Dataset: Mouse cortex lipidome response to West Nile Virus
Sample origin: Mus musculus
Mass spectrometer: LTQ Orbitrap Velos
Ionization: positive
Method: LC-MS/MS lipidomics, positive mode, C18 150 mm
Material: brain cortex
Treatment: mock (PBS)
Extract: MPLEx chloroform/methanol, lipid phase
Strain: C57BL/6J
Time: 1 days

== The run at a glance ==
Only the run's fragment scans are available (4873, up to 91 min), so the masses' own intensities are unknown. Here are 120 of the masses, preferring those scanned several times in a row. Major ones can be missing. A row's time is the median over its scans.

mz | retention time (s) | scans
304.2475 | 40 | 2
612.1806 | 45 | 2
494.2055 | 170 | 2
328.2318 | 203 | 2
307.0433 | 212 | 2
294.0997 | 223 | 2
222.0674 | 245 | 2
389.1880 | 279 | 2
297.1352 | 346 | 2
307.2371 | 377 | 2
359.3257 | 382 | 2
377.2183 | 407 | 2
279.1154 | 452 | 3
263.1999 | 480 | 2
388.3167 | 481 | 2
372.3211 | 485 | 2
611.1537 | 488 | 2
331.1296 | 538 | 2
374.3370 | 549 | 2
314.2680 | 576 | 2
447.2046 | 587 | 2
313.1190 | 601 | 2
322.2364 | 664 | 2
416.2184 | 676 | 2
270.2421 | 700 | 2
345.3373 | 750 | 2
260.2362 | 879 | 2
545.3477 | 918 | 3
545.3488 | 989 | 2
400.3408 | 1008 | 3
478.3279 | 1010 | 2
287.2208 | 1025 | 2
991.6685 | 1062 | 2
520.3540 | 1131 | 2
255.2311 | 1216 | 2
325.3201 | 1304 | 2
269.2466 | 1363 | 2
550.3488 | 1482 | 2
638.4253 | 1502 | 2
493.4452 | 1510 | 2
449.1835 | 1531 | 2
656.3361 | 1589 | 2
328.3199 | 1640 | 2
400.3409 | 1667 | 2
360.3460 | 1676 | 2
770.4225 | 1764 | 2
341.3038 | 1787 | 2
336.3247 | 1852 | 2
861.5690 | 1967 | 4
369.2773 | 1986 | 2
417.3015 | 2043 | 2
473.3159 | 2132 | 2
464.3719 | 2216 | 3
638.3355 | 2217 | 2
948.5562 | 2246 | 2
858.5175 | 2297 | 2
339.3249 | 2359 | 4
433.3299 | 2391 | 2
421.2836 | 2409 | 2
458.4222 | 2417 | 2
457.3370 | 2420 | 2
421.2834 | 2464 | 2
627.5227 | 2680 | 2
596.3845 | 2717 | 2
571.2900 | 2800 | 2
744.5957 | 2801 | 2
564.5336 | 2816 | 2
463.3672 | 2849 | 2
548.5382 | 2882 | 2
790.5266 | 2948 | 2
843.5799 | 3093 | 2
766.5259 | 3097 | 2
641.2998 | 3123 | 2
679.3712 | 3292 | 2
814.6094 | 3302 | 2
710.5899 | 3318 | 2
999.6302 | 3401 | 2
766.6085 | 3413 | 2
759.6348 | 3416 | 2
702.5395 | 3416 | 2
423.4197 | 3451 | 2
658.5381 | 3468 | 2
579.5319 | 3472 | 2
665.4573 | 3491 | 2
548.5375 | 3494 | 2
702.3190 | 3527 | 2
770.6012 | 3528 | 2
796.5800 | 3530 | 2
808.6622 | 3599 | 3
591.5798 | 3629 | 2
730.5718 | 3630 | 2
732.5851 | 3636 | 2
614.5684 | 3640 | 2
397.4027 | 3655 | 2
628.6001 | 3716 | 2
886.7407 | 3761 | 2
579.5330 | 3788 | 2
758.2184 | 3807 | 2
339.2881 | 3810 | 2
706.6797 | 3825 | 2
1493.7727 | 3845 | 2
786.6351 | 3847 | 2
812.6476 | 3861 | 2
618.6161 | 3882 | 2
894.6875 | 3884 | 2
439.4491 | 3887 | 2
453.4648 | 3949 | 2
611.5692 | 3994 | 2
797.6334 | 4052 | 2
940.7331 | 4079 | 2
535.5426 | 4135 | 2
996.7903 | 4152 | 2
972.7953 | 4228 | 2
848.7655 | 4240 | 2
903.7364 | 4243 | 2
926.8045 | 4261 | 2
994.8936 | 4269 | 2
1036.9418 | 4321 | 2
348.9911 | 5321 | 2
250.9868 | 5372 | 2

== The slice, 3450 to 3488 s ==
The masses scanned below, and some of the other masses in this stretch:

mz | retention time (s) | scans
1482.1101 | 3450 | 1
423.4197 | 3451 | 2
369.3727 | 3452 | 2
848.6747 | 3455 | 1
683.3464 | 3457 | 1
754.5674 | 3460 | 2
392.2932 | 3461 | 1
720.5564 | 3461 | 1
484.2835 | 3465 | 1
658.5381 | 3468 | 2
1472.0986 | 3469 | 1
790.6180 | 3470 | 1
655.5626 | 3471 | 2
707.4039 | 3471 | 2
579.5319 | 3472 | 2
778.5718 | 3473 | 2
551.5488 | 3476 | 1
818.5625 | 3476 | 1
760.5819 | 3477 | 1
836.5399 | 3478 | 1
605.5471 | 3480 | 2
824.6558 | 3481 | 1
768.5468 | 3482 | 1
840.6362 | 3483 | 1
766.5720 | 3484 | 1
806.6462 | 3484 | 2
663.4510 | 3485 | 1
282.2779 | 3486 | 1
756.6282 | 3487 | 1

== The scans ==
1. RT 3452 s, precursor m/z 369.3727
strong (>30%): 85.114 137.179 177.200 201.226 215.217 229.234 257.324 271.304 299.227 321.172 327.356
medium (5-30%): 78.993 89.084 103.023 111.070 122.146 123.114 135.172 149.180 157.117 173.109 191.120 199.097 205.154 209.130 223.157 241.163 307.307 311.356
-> Tentative composition C24H49O2+. This scan alone may not settle the call. Much of the strong signal is not assigned to this ion.

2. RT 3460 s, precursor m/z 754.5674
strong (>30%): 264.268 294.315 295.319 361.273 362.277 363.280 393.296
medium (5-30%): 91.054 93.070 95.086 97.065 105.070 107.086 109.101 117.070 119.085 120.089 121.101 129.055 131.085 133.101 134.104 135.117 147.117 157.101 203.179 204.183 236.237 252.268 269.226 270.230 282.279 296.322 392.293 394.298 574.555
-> Small ions: 157.101 C12H13+, 147.117 C11H15+, 135.117 C10H15+, 133.101 C10H13+, 131.085 C10H11+, 129.055 C6H9O3+, 121.101 C9H13+, 119.085 C9H11+, 117.070 C9H9+, 109.101 C8H13+, 107.086 C8H11+, 105.070 C8H9+, 97.065 C6H9O+, 95.086 C7H11+, 93.070 C7H9+, 91.054 C7H7+. Commonly read as 91.054 (benzyl or tropylium), though other structures fit.

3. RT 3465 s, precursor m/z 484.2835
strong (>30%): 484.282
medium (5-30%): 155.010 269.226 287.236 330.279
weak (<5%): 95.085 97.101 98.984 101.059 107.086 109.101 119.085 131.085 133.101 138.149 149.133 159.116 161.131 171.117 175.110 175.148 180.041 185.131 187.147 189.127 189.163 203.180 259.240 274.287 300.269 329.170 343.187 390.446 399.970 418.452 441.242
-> Small ions: 171.117 C13H15+, 159.116 C12H15+, 149.133 C11H17+, 133.101 C10H13+, 119.085 C9H11+, 109.101 C8H13+, 107.086 C8H11+, 97.101 C7H13+, 95.085 C7H11+.

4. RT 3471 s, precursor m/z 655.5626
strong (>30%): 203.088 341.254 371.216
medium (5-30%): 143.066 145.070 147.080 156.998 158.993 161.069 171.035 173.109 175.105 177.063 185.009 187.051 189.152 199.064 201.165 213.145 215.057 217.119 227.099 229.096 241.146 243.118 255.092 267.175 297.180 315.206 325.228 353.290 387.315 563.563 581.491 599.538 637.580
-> Ion formula C43H75O4+; adduct and structure open. This scan alone may not settle the call. Much of the strong signal is not assigned to this ion.

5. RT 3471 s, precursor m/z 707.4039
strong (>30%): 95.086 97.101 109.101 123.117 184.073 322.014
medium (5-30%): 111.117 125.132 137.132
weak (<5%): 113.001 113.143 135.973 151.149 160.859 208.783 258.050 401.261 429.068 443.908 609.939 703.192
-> Small ions: 137.132 C10H17+, 125.132 C9H17+, 123.117 C9H15+, 111.117 C8H15+, 109.101 C8H13+, 97.101 C7H13+, 95.086 C7H11+.

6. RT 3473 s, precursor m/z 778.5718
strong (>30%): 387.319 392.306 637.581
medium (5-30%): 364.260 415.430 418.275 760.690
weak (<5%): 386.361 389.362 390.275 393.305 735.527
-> Likely the lipid PE 40:4 (C45H82NO8P, [M+H-H2O]+). (p = 0.71).
Assigned peaks: 364.260 C18H39NO4P+; 415.430 C30H55+; 418.275 C28H36NO2+

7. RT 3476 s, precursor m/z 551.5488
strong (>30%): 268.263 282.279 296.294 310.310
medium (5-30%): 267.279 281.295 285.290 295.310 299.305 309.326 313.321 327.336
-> Tentatively N-[2-(hexadecanoylamino)ethyl]heptadecanamide, CCCCCCCCCCCCCCCCC(=O)NCCNC(=O)CCCCCCCCCCCCCCC or a related isomer (C35H70N2O2, [M+H]+). (p = 0.57). Likely class: Fatty Acyls.
Assigned peaks: 267.279 C17H35N2+; 268.263 C17H34NO+; 281.295 C18H37N2+; 282.279 C18H36NO+; 285.290 C17H37N2O+; 295.310 C19H39N2+; 296.294 C19H38NO+; 299.305 C18H39N2O+; 309.326 C20H41N2+; 310.310 C20H40NO+; 313.321 C19H41N2O+; 327.336 C20H43N2O+

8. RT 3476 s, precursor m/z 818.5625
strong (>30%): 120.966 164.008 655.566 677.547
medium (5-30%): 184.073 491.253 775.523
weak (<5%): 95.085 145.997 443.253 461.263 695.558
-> Ion formula C45H82NNaO8P+; adduct and structure open. (p = 0.97). Likely class: Glycerophospholipids.
Assigned peaks: 164.008 C2H8NNaO4P+; 491.253 C25H41NaO6P+; 677.547 C43H74NaO4+; 775.523 C43H77NaO8P+

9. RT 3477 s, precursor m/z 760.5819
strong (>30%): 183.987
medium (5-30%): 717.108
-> Ion formula C42H83NO8P+; adduct and structure open.

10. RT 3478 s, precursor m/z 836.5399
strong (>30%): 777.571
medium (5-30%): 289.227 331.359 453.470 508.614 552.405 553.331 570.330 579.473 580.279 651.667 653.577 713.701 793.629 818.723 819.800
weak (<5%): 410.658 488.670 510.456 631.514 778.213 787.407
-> Tentative composition C46H79NO10P+. This scan alone may not settle the call.

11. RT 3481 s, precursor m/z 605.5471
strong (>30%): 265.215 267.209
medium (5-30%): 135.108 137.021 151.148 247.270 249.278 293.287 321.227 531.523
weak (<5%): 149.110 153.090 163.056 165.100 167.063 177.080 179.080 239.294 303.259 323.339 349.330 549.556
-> Ion formula C39H73O4+; adduct and structure open. This scan alone may not settle the call.

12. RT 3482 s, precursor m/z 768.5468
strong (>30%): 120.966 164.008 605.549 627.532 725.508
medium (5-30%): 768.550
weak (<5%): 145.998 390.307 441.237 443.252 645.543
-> [M+Na]+ of PE 36:1, C41H80NO8P. (p = 0.97).
Assigned peaks: 164.008 C2H8NNaO4P+; 441.237 C21H39NaO6P+; 627.532 C39H72NaO4+; 725.508 C39H75NaO8P+; 768.550 precursor

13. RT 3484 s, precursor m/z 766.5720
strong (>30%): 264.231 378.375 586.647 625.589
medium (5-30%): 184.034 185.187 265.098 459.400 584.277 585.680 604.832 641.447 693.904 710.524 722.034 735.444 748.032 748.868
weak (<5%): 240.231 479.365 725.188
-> Tentative composition C44H81NO7P+.

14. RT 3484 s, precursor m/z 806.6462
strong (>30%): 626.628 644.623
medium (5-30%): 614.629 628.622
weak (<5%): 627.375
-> Ion formula C48H88NO8+; adduct and structure open. This scan alone may not settle the call.

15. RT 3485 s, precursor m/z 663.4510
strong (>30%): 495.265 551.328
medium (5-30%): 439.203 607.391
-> [M+H]+ of C42H63O4P, probably Tris(2,4-di-tert-butylphenyl)phosphate, CC(C)(C)c1ccc(OP(=O)(Oc2ccc(C(C)(C)C)cc2C(C)(C)C)Oc2ccc(C(C)(C)C)cc2C(C)(C)C)c(C(C)(C)C)c1. (p = 0.80). Likely class: Organic phosphoric acids and derivatives.
Possible structures for C42H63O4P [M+H]+ (probability): Tris(2,4-di-tert-butylphenyl)phosphate, CC(C)(C)c1ccc(OP(=O)(Oc2ccc(C(C)(C)C)cc2C(C)(C)C)Oc2ccc(C(C)(C)C)cc2C(C)(C)C)c(C(C)(C)C)c1: 80%; tris(3,5-ditert-butylphenyl) phosphate, CC(C)(C)c1cc(OP(=O)(Oc2cc(C(C)(C)C)cc(C(C)(C)C)c2)Oc2cc(C(C)(C)C)cc(C(C)(C)C)c2)cc(C(C)(C)C)c1: 4%; something else: 16%
Assigned peaks: 439.203 C26H32O4P+; 495.265 C30H40O4P+; 551.328 C34H48O4P+; 607.391 C38H56O4P+

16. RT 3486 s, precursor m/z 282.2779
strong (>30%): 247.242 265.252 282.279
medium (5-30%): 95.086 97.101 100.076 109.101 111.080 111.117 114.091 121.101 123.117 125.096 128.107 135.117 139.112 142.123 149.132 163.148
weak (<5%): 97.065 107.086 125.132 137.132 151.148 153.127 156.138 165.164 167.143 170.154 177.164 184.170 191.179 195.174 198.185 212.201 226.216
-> A weak lead: FA 18:1 amide, C18H35NO, [M+H]+. (p = 0.53).
Assigned peaks: 95.086 C7H11+; 97.065 C6H9O+; 97.101 C7H13+; 100.076 C5H10NO+; 107.086 C8H11+; 109.101 C8H13+; 111.080 C7H11O+; 111.117 C8H15+; 114.091 C6H12NO+; 121.101 C9H13+; 123.117 C9H15+; 125.096 C8H13O+; 125.132 C9H17+; 128.107 C7H14NO+; 135.117 C10H15+; 137.132 C10H17+; 139.112 C9H15O+; 142.123 C8H16NO+; 149.132 C11H17+; 151.148 C11H19+; 153.127 C10H17O+; 156.138 C9H18NO+; 165.164 C12H21+; 167.143 C11H19O+; 170.154 C10H20NO+; 184.170 C11H22NO+; 195.174 C13H23O+; 198.185 C12H24NO+; 212.201 C13H26NO+; 226.216 C14H28NO+; 247.242 C18H31+; 265.252 C18H33O+; 282.279 precursor

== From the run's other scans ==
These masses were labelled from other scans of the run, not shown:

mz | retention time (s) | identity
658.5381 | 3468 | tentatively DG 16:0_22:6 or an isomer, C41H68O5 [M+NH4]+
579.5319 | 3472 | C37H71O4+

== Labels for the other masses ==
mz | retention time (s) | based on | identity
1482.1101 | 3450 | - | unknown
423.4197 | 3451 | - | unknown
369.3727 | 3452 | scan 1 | tentatively C24H49O2+ (the spectrum may be mixed)
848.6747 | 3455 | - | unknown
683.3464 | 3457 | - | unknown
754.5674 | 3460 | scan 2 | unknown
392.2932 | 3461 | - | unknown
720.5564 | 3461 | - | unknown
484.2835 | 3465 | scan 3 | unknown
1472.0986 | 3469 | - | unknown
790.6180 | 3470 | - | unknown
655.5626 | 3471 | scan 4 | probably C43H75O4+ (the spectrum may be mixed)
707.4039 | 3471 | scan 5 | unknown
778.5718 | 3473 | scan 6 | likely PE 40:4, C45H82NO8P [M+H-H2O]+
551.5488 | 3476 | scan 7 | tentatively N-[2-(hexadecanoylamino)ethyl]heptadecanamide or an isomer, C35H70N2O2 [M+H]+, usually a lab contaminant
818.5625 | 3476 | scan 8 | C45H82NNaO8P+
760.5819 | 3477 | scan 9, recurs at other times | probably C42H83NO8P+ (perhaps background, or a peak's tail)
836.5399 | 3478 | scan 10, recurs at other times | tentatively C46H79NO10P+ (perhaps background, or a peak's tail)
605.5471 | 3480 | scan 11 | probably C39H73O4+
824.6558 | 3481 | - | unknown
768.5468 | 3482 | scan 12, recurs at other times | PE 36:1, C41H80NO8P [M+Na]+ (perhaps background, or a peak's tail)
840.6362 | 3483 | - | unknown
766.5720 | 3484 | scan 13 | tentatively C44H81NO7P+
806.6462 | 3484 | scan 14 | probably C48H88NO8+
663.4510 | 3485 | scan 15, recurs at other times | likely Tris(2,4-di-tert-butylphenyl)phosphate, C42H63O4P [M+H]+, usually a lab contaminant (perhaps background, or a peak's tail)
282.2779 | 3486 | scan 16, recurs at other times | tentatively FA 18:1 amide, C18H35NO [M+H]+, usually a lab contaminant (perhaps background, or a peak's tail)
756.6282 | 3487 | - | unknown